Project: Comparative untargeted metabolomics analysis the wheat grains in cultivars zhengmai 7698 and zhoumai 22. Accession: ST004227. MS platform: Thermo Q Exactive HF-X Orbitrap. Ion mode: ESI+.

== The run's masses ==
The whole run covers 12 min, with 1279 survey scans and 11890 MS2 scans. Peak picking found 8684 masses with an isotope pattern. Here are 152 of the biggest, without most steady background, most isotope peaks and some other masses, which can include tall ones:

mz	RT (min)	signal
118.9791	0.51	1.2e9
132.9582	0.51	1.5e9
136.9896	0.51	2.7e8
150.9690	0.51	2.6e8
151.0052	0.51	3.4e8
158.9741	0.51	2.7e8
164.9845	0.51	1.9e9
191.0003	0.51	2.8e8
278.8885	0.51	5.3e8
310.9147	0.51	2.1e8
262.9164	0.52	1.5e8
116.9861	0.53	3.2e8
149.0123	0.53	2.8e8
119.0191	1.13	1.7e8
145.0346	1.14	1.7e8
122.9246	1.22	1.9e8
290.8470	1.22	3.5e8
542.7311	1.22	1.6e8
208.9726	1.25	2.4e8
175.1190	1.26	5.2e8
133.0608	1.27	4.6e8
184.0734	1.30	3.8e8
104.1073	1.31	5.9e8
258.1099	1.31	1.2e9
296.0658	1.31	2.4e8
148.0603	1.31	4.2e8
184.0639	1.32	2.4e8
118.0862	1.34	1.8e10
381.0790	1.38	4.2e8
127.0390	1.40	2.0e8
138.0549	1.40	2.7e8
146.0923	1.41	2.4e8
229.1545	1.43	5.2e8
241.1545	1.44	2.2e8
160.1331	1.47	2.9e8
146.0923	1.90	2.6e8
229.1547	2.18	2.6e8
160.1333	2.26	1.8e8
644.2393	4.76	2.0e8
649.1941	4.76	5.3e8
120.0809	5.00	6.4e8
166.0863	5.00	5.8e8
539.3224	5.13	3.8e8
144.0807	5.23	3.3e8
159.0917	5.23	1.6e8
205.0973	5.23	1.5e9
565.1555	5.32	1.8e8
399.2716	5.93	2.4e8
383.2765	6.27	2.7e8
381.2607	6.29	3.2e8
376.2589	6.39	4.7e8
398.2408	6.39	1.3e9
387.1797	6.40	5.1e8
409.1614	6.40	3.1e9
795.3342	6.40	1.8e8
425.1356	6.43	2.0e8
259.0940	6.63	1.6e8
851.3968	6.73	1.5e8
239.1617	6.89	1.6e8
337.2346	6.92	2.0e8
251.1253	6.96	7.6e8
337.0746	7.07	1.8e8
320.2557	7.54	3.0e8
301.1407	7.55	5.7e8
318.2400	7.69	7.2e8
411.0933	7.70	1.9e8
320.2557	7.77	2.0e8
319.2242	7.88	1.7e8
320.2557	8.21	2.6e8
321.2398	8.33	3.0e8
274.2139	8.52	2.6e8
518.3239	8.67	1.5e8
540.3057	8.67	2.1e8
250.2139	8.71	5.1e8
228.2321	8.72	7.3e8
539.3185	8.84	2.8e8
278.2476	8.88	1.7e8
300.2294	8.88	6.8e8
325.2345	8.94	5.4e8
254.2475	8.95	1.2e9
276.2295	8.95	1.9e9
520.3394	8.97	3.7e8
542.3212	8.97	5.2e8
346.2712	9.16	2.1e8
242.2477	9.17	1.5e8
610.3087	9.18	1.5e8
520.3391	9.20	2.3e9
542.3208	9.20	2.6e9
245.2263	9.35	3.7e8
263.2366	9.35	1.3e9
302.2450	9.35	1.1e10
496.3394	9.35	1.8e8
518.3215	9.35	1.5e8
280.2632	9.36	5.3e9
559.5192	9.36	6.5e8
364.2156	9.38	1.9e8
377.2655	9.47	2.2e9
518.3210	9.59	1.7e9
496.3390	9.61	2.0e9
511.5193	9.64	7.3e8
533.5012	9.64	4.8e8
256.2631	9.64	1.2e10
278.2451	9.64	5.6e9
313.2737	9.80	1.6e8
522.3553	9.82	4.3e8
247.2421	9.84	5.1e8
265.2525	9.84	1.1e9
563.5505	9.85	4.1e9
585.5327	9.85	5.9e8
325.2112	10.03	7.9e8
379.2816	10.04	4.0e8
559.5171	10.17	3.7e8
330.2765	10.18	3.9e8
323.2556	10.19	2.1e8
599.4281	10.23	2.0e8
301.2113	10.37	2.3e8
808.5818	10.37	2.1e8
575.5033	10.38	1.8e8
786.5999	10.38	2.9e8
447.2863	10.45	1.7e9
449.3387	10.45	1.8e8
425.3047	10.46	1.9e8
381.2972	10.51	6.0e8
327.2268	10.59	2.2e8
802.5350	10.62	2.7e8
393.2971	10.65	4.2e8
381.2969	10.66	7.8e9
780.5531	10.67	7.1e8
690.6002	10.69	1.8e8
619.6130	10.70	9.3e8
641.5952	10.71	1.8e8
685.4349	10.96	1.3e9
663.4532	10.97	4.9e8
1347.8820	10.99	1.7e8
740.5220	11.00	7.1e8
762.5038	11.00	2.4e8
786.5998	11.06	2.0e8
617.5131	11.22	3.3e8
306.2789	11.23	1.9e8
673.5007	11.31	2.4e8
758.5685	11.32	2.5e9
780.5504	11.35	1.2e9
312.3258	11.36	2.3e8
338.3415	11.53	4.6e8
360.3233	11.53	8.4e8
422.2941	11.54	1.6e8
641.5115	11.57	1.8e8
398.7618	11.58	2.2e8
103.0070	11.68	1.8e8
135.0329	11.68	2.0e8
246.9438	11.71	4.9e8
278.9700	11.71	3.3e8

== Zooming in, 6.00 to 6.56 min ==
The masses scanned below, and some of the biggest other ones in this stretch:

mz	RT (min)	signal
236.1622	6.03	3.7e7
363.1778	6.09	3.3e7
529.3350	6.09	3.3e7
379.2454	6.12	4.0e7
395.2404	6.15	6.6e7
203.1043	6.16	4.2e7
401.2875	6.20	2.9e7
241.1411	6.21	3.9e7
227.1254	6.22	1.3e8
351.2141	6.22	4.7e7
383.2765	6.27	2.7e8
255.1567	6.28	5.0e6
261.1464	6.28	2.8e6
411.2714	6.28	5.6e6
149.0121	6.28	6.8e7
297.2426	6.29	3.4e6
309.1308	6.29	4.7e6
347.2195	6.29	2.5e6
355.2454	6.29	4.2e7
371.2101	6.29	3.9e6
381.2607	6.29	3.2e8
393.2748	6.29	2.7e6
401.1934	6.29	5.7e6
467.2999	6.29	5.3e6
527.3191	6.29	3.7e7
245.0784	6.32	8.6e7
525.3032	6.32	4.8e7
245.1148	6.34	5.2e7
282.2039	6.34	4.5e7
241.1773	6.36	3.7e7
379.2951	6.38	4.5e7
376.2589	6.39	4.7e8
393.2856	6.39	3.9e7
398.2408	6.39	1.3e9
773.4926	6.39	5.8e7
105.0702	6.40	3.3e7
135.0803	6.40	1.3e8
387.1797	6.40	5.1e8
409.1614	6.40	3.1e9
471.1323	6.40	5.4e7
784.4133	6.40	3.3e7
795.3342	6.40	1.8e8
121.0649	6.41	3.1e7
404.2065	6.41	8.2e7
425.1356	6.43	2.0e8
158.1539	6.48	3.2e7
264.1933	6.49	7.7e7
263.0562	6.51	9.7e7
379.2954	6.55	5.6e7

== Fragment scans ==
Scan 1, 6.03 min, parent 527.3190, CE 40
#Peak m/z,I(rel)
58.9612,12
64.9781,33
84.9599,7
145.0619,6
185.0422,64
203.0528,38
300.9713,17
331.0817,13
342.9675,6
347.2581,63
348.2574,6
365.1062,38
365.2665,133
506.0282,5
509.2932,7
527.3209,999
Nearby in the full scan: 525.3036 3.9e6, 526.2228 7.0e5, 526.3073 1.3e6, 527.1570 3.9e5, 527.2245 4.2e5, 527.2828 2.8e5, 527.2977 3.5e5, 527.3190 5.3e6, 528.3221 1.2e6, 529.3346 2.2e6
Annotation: Likely formula C26H48O9 ([M+Na]+, ion C26H48NaO9+). Confidence 0.96.
Fragment ions: 145.0619 = C8H10NaO+ | 185.0422 = C6H10NaO5+ | 203.0528 = C6H12NaO6+ | 347.2581 = C20H36NaO3+ | 365.2665 = C20H38NaO4+ | 527.3209 = C26H48NaO9+ (precursor)

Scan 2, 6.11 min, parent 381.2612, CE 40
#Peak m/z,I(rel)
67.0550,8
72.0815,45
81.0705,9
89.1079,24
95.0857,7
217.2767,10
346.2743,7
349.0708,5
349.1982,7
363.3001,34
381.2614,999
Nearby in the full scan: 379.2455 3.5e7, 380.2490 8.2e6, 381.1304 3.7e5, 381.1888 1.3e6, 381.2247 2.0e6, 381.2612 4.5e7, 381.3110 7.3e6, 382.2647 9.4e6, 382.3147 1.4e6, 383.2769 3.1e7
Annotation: Best ion formula, uncertain: C20H38NaO5+. A better scan would help confirm this.

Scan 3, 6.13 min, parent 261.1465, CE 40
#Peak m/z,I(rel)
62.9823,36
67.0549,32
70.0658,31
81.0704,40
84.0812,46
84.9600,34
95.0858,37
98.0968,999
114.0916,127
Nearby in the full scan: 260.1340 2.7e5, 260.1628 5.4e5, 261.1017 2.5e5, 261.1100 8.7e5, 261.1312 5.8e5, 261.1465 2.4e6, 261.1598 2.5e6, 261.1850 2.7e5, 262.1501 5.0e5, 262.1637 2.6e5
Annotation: By mass alone: 114.0916 C6H12NO+, 98.0968 C6H12N+. The spectrum may be mixed.

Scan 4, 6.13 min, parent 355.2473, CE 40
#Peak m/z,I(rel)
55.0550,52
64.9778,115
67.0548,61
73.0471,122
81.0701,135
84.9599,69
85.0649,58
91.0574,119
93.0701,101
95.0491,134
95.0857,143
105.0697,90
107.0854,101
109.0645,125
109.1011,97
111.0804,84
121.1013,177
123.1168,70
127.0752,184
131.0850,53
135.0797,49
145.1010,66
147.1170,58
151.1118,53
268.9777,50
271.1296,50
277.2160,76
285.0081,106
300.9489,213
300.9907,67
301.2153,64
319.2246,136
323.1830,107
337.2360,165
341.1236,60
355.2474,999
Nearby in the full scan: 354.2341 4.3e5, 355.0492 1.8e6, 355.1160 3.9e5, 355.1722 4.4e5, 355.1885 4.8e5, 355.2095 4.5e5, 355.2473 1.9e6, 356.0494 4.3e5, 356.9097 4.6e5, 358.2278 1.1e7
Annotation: Ion formula C20H35O5+; adduct and structure open. Confidence 0.97. The spectrum may be mixed.
Fragment ions: 55.0550 = C4H7+ | 67.0548 = C5H7+ | 81.0701 = C6H9+ | 85.0649 = C5H9O+ | 93.0701 = C7H9+ | 95.0491 = C6H7O+ | 95.0857 = C7H11+ | 105.0697 = C8H9+ | 107.0854 = C8H11+ | 109.0645 = C7H9O+ | 109.1011 = C8H13+ | 111.0804 = C7H11O+ | 121.1013 = C9H13+ | 123.1168 = C9H15+ | 127.0752 = C7H11O2+ | 131.0850 = C10H11+ | 145.1010 = C11H13+ | 147.1170 = C11H15+ | 151.1118 = C10H15O+ | 277.2160 = C18H29O2+ | 355.2474 = C20H35O5+ (precursor)

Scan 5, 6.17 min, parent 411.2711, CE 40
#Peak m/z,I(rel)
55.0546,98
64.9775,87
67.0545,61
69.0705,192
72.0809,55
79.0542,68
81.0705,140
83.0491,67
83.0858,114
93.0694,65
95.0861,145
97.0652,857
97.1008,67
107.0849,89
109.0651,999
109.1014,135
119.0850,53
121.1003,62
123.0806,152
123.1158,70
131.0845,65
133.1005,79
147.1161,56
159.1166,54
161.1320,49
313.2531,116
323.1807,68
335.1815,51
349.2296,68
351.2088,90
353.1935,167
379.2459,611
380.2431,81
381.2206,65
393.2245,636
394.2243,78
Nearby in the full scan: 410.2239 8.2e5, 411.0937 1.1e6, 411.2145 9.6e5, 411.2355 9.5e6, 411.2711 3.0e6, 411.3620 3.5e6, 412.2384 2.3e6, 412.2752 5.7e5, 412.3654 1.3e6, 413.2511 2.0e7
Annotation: Neutral losses: CH4O to 379.2459. By mass alone: 159.1166 C12H15+, 123.0806 C8H11O+, 109.1014 C8H13+, 109.0651 C7H9O+, 97.1008 C7H13+, 97.0652 C6H9O+, 95.0861 C7H11+, 93.0694 C7H9+, 83.0858 C6H11+, 81.0705 C6H9+, 79.0542 C6H7+, 72.0809 C4H10N+, 69.0705 C5H9+, 67.0545 C5H7+, 55.0546 C4H7+. The spectrum may be mixed.

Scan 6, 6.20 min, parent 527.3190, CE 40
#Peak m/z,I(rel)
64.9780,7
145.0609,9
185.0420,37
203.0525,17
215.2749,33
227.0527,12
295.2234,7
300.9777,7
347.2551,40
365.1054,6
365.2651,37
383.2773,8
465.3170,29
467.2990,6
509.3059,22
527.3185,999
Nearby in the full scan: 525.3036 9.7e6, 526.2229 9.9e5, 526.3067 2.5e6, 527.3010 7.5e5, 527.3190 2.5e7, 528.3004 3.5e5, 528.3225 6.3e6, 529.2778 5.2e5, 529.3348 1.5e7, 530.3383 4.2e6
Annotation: Ion formula C26H48NaO9+; adduct and structure open. A better scan would help confirm this.

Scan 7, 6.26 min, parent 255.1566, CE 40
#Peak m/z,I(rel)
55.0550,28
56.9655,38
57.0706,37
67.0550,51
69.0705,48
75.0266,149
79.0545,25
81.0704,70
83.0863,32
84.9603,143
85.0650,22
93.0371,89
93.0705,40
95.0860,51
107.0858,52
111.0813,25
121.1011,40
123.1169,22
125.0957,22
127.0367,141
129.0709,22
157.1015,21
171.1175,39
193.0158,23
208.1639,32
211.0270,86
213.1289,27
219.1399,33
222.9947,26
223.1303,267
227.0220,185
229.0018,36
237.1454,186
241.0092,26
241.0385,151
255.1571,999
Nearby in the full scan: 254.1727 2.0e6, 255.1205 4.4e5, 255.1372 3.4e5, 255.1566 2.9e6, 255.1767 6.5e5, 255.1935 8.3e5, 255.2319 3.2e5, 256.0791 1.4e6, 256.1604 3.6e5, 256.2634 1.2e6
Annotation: Ion formula C12H24NaO4+; adduct and structure open. Another ion of the same compound would help confirm this. The spectrum may be mixed.

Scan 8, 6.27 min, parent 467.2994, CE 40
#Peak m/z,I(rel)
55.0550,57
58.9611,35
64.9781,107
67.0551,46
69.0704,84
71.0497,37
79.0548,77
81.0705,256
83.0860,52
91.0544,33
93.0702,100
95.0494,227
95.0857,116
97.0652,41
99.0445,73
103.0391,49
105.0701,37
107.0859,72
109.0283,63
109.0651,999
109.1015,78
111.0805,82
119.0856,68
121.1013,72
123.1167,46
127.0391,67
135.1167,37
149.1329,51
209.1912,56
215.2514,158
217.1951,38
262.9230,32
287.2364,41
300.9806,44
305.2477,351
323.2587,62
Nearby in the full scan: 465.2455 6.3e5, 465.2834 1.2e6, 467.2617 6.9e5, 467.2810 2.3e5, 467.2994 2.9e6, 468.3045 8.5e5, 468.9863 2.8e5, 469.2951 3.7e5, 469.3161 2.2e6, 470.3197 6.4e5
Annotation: Appears at about the same time as scan 6, whose fragments include this mass, so it may be a piece formed before the scan. Without that clue: Neutral losses: C6H10O5 to 305.2477. Formula candidates: C26H43O7+ 0.76. If right, neutral C26H42O7, [M+H]+. Assuming C26H43O7+: assigned product ions: 323.2587 C20H35O3+, 305.2477 C20H33O2+, 287.2364 C20H31O+, 209.1912 C14H25O+, 149.1329 C11H17+, 127.0391 C6H7O3+, 123.1167 C9H15+, 121.1013 C9H13+, 119.0856 C9H11+, 111.0805 C7H11O+, 109.1015 C8H13+, 109.0651 C7H9O+, 109.0283 C6H5O2+, 107.0859 C8H11+, 103.0391 C4H7O3+, 99.0445 C5H7O2+, 97.0652 C6H9O+, 95.0857 C7H11+, 95.0494 C6H7O+, 93.0702 C7H9+, 83.0860 C6H11+, 81.0705 C6H9+, 79.0548 C6H7+, 69.0704 C5H9+, 67.0551 C5H7+, 55.0550 C4H7+.

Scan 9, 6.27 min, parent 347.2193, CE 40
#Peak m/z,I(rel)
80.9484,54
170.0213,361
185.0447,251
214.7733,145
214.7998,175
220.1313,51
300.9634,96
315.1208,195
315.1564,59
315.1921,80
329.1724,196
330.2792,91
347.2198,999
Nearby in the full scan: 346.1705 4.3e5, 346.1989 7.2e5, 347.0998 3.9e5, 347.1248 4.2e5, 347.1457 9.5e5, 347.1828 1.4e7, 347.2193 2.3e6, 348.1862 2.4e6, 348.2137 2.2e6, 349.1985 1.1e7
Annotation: Ion formula C19H32NaO4+; adduct and structure open. Another ion of the same compound would help confirm this. The spectrum may be mixed.

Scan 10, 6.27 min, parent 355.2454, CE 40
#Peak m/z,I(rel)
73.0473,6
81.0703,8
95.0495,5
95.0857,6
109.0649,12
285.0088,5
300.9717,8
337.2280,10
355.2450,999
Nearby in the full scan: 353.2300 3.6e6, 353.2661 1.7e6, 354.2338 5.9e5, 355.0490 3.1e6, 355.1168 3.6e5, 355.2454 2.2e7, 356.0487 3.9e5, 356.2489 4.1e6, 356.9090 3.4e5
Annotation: Best ion formula, uncertain: C18H36NaO5+. A better scan would help confirm this. Confidence 0.79.
Fragment ions: 81.0703 = C6H9+ | 95.0495 = C6H7O+ | 95.0857 = C7H11+ | 109.0649 = C7H9O+ | 355.2450 = C18H36NaO5+ (precursor)

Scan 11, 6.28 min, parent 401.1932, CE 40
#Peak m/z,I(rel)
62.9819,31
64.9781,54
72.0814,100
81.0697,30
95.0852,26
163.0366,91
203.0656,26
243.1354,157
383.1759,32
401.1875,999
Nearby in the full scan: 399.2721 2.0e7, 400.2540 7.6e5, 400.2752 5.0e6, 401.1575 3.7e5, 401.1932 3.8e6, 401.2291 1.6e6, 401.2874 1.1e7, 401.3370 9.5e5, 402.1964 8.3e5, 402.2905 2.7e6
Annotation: By mass alone: 95.0852 C7H11+, 81.0697 C6H9+, 72.0814 C4H10N+. The spectrum may be mixed.

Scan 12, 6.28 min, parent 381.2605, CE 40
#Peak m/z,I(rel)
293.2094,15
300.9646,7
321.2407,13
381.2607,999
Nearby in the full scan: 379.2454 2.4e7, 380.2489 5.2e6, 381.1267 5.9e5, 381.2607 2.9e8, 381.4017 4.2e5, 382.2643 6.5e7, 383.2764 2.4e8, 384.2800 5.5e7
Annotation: Best ion formula, uncertain: C20H38NaO5+. A better scan would help confirm this. Confidence 0.76.
Fragment ions: 293.2094 = C16H30NaO3+ | 321.2407 = C18H34NaO3+ | 381.2607 = C20H38NaO5+ (precursor)

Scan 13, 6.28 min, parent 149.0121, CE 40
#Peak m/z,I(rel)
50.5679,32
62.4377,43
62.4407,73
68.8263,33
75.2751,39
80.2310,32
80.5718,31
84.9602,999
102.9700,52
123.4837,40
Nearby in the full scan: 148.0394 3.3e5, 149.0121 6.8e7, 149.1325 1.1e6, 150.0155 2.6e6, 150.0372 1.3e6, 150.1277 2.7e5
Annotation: Reads as calcium adduct ion (CaC3H9O4+). Confidence 0.96.

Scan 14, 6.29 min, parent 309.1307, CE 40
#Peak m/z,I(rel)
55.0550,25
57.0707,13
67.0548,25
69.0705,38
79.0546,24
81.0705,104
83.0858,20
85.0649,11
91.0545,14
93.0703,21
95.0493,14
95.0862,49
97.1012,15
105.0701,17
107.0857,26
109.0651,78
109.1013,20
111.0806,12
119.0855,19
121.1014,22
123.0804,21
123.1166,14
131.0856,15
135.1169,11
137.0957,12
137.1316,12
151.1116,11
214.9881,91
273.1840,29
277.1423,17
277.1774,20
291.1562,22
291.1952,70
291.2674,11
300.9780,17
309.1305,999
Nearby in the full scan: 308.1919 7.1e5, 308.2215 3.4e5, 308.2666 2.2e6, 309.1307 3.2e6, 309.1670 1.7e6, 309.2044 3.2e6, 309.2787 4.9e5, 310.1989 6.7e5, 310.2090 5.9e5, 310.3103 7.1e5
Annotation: Best ion formula, uncertain: C14H22NaO6+. Confidence 0.50. The spectrum may be mixed.
Fragment ions: 55.0550 = C4H7+ | 57.0707 = C4H9+ | 67.0548 = C5H7+ | 69.0705 = C5H9+ | 79.0546 = C6H7+ | 81.0705 = C6H9+ | 83.0858 = C6H11+ | 85.0649 = C5H9O+ | 91.0545 = C7H7+ | 93.0703 = C7H9+ | 95.0493 = C6H7O+ | 95.0862 = C7H11+ | 97.1012 = C7H13+ | 105.0701 = C8H9+ | 107.0857 = C8H11+ | 109.0651 = C7H9O+ | 109.1013 = C8H13+ | 111.0806 = C7H11O+ | 119.0855 = C9H11+ | 121.1014 = C9H13+ | 123.0804 = C8H11O+ | 123.1166 = C9H15+ | 131.0856 = C10H11+ | 135.1169 = C10H15+ | 137.0957 = C9H13O+ | 151.1116 = C10H15O+ | 309.1305 = C14H22NaO6+ (precursor)

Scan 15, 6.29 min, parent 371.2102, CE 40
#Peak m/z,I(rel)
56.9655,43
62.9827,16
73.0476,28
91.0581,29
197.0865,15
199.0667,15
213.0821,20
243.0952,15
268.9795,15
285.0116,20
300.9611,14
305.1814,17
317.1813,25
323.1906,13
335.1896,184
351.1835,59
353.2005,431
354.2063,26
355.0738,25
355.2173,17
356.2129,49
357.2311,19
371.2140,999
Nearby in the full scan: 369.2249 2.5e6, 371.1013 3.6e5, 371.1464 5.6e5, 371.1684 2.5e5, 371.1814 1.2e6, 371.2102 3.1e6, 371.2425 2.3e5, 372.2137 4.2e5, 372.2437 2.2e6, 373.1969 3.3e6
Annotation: Reads as calcium adduct ion (CaC18H35O5+). Confidence 0.53.

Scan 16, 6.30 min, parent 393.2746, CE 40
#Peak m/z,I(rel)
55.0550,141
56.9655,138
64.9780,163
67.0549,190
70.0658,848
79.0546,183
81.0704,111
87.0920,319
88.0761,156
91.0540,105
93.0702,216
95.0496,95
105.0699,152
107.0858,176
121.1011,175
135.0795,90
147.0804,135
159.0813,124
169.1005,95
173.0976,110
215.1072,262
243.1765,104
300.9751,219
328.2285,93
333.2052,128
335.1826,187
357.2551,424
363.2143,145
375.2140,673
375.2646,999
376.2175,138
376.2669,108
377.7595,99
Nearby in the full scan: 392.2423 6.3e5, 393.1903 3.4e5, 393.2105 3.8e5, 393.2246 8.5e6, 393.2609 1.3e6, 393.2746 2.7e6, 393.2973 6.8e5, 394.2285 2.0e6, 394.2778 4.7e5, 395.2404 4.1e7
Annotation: Likely formula C22H36N2O4 ([M+H]+, ion C22H37N2O4+). Confidence 0.80. The spectrum may be mixed.
Fragment ions: 55.0550 = C4H7+ | 67.0549 = C5H7+ | 70.0658 = C4H8N+ | 79.0546 = C6H7+ | 81.0704 = C6H9+ | 87.0920 = C4H11N2+ | 88.0761 = C4H10NO+ | 91.0540 = C7H7+ | 93.0702 = C7H9+ | 95.0496 = C6H7O+ | 105.0699 = C8H9+ | 107.0858 = C8H11+ | 121.1011 = C9H13+ | 147.0804 = C10H11O+ | 159.0813 = C11H11O+ | 215.1072 = C14H15O2+ | 328.2285 = C21H30NO2+ | 357.2551 = C22H33N2O2+ | 375.2646 = C22H35N2O3+

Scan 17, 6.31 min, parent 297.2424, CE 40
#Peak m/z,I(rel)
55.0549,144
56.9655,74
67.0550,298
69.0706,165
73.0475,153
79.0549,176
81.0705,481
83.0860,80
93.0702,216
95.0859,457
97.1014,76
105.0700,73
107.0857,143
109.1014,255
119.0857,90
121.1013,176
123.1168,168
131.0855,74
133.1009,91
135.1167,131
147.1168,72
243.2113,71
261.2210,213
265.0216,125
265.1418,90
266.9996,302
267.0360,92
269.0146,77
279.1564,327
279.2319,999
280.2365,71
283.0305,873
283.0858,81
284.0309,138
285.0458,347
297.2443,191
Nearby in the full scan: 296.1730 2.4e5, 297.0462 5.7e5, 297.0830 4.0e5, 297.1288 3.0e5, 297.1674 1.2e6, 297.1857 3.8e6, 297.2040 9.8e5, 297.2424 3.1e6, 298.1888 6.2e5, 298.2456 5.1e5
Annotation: Ion formula C18H33O3+; adduct and structure open. Confidence 1.00.
Fragment ions: 55.0549 = C4H7+ | 67.0550 = C5H7+ | 69.0706 = C5H9+ | 79.0549 = C6H7+ | 81.0705 = C6H9+ | 83.0860 = C6H11+ | 93.0702 = C7H9+ | 95.0859 = C7H11+ | 97.1014 = C7H13+ | 105.0700 = C8H9+ | 107.0857 = C8H11+ | 109.1014 = C8H13+ | 119.0857 = C9H11+ | 121.1013 = C9H13+ | 123.1168 = C9H15+ | 131.0855 = C10H11+ | 133.1009 = C10H13+ | 135.1167 = C10H15+ | 147.1168 = C11H15+ | 243.2113 = C18H27+ | 261.2210 = C18H29O+ | 279.2319 = C18H31O2+ | 297.2443 = C18H33O3+ (precursor)

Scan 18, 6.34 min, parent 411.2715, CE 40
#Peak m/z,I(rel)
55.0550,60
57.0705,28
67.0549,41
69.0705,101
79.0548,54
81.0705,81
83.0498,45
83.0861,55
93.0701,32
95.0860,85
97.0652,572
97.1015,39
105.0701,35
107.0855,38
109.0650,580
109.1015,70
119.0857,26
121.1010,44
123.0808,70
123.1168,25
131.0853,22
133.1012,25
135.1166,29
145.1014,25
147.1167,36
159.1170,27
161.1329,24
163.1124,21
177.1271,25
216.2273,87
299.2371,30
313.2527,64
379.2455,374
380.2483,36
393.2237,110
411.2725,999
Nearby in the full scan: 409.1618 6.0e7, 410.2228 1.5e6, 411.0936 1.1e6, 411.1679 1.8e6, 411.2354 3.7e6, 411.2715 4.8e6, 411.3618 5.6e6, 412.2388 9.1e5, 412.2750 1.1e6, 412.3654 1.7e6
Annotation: Neutral losses: CH4O to 379.2455. By mass alone: 147.1167 C11H15+, 123.0808 C8H11O+, 121.1010 C9H13+, 109.1015 C8H13+, 109.0650 C7H9O+, 107.0855 C8H11+, 105.0701 C8H9+, 97.1015 C7H13+, 97.0652 C6H9O+, 95.0860 C7H11+, 93.0701 C7H9+, 83.0861 C6H11+, 83.0498 C5H7O+, 81.0705 C6H9+, 79.0548 C6H7+, 69.0705 C5H9+, 67.0549 C5H7+, 55.0550 C4H7+. The spectrum may be mixed.

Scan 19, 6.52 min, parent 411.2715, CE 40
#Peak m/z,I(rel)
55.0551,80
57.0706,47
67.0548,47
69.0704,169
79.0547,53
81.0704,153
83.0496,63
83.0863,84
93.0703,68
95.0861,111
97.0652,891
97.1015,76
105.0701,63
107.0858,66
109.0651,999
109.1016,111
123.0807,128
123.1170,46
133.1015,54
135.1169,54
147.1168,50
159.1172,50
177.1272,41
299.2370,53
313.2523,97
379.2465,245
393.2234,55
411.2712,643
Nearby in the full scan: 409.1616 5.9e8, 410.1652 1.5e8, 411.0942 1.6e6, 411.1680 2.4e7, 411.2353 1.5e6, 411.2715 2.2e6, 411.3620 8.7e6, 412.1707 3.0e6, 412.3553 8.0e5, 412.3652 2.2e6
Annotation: By mass alone: 147.1168 C11H15+, 135.1169 C10H15+, 133.1015 C10H13+, 123.0807 C8H11O+, 109.1016 C8H13+, 109.0651 C7H9O+, 107.0858 C8H11+, 105.0701 C8H9+, 97.1015 C7H13+, 97.0652 C6H9O+, 95.0861 C7H11+, 93.0703 C7H9+, 83.0863 C6H11+, 83.0496 C5H7O+, 81.0704 C6H9+, 79.0547 C6H7+, 69.0704 C5H9+, 55.0551 C4H7+. Formula candidates: C27H39OS+ 0.43. The spectrum may be mixed.

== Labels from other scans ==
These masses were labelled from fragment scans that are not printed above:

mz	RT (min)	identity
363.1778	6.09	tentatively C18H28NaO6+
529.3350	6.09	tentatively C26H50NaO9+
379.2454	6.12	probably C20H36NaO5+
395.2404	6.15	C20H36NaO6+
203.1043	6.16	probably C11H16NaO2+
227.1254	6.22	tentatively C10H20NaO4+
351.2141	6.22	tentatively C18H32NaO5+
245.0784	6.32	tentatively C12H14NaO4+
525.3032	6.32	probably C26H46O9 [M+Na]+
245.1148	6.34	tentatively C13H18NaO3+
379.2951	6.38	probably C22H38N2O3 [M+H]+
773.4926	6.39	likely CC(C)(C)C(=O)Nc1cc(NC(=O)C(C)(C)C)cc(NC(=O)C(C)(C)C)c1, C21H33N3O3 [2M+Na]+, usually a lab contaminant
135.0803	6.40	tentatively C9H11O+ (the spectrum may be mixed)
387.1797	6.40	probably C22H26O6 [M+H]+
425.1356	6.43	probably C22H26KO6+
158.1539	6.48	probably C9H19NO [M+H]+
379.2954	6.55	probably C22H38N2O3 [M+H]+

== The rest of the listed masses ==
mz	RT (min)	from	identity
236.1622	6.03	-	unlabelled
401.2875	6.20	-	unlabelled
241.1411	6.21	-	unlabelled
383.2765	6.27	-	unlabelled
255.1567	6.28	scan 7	probably C12H24NaO4+ (the spectrum may be mixed)
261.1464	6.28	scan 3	unlabelled
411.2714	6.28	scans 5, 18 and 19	unlabelled
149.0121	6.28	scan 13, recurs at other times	probably a calcium adduct ion (perhaps background, or a peak's tail)
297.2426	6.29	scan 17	C18H33O3+
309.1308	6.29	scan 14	tentatively C14H22NaO6+ (the spectrum may be mixed)
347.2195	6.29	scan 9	probably C19H32NaO4+ (the spectrum may be mixed)
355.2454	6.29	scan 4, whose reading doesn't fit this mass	unlabelled
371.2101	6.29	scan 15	probably a calcium adduct ion
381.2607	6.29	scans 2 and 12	tentatively C20H38NaO5+
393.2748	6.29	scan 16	probably C22H36N2O4 [M+H]+ (the spectrum may be mixed)
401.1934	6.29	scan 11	unlabelled
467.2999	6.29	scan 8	unlabelled
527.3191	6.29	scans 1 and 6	probably C26H48O9 [M+Na]+
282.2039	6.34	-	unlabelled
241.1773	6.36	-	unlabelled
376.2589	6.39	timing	probably [M+H]+ of the molecule that gives 773.4926 (C21H33N3O3), usually a lab contaminant
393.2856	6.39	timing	probably [M+NH4]+ of the molecule that gives 773.4926 (C21H33N3O3), usually a lab contaminant
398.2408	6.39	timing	probably [M+Na]+ of the molecule that gives 773.4926 (C21H33N3O3), usually a lab contaminant
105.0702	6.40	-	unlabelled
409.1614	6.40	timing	probably [M+Na]+ of the molecule that gives 387.1797 (C22H26O6)
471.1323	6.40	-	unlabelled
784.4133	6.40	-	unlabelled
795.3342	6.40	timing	probably [2M+Na]+ of the molecule that gives 387.1797 (C22H26O6)
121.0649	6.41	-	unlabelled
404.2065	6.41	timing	probably [M+NH4]+ of the molecule that gives 387.1797 (C22H26O6)
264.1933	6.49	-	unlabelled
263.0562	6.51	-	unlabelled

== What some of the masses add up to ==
- At 6.39 min, 4 masses probably come from one molecule, likely CC(C)(C)C(=O)Nc1cc(NC(=O)C(C)(C)C)cc(NC(=O)C(C)(C)C)c1 (C21H33N3O3), usually a lab contaminant: 773.4926 [2M+Na]+, 376.2589 [M+H]+, 398.2408 [M+Na]+ and 393.2856 [M+NH4]+.
- At 6.40 min, 4 masses probably come from one molecule, C22H26O6: 387.1797 [M+H]+, 409.1614 [M+Na]+, 404.2065 [M+NH4]+ and 795.3342 [2M+Na]+.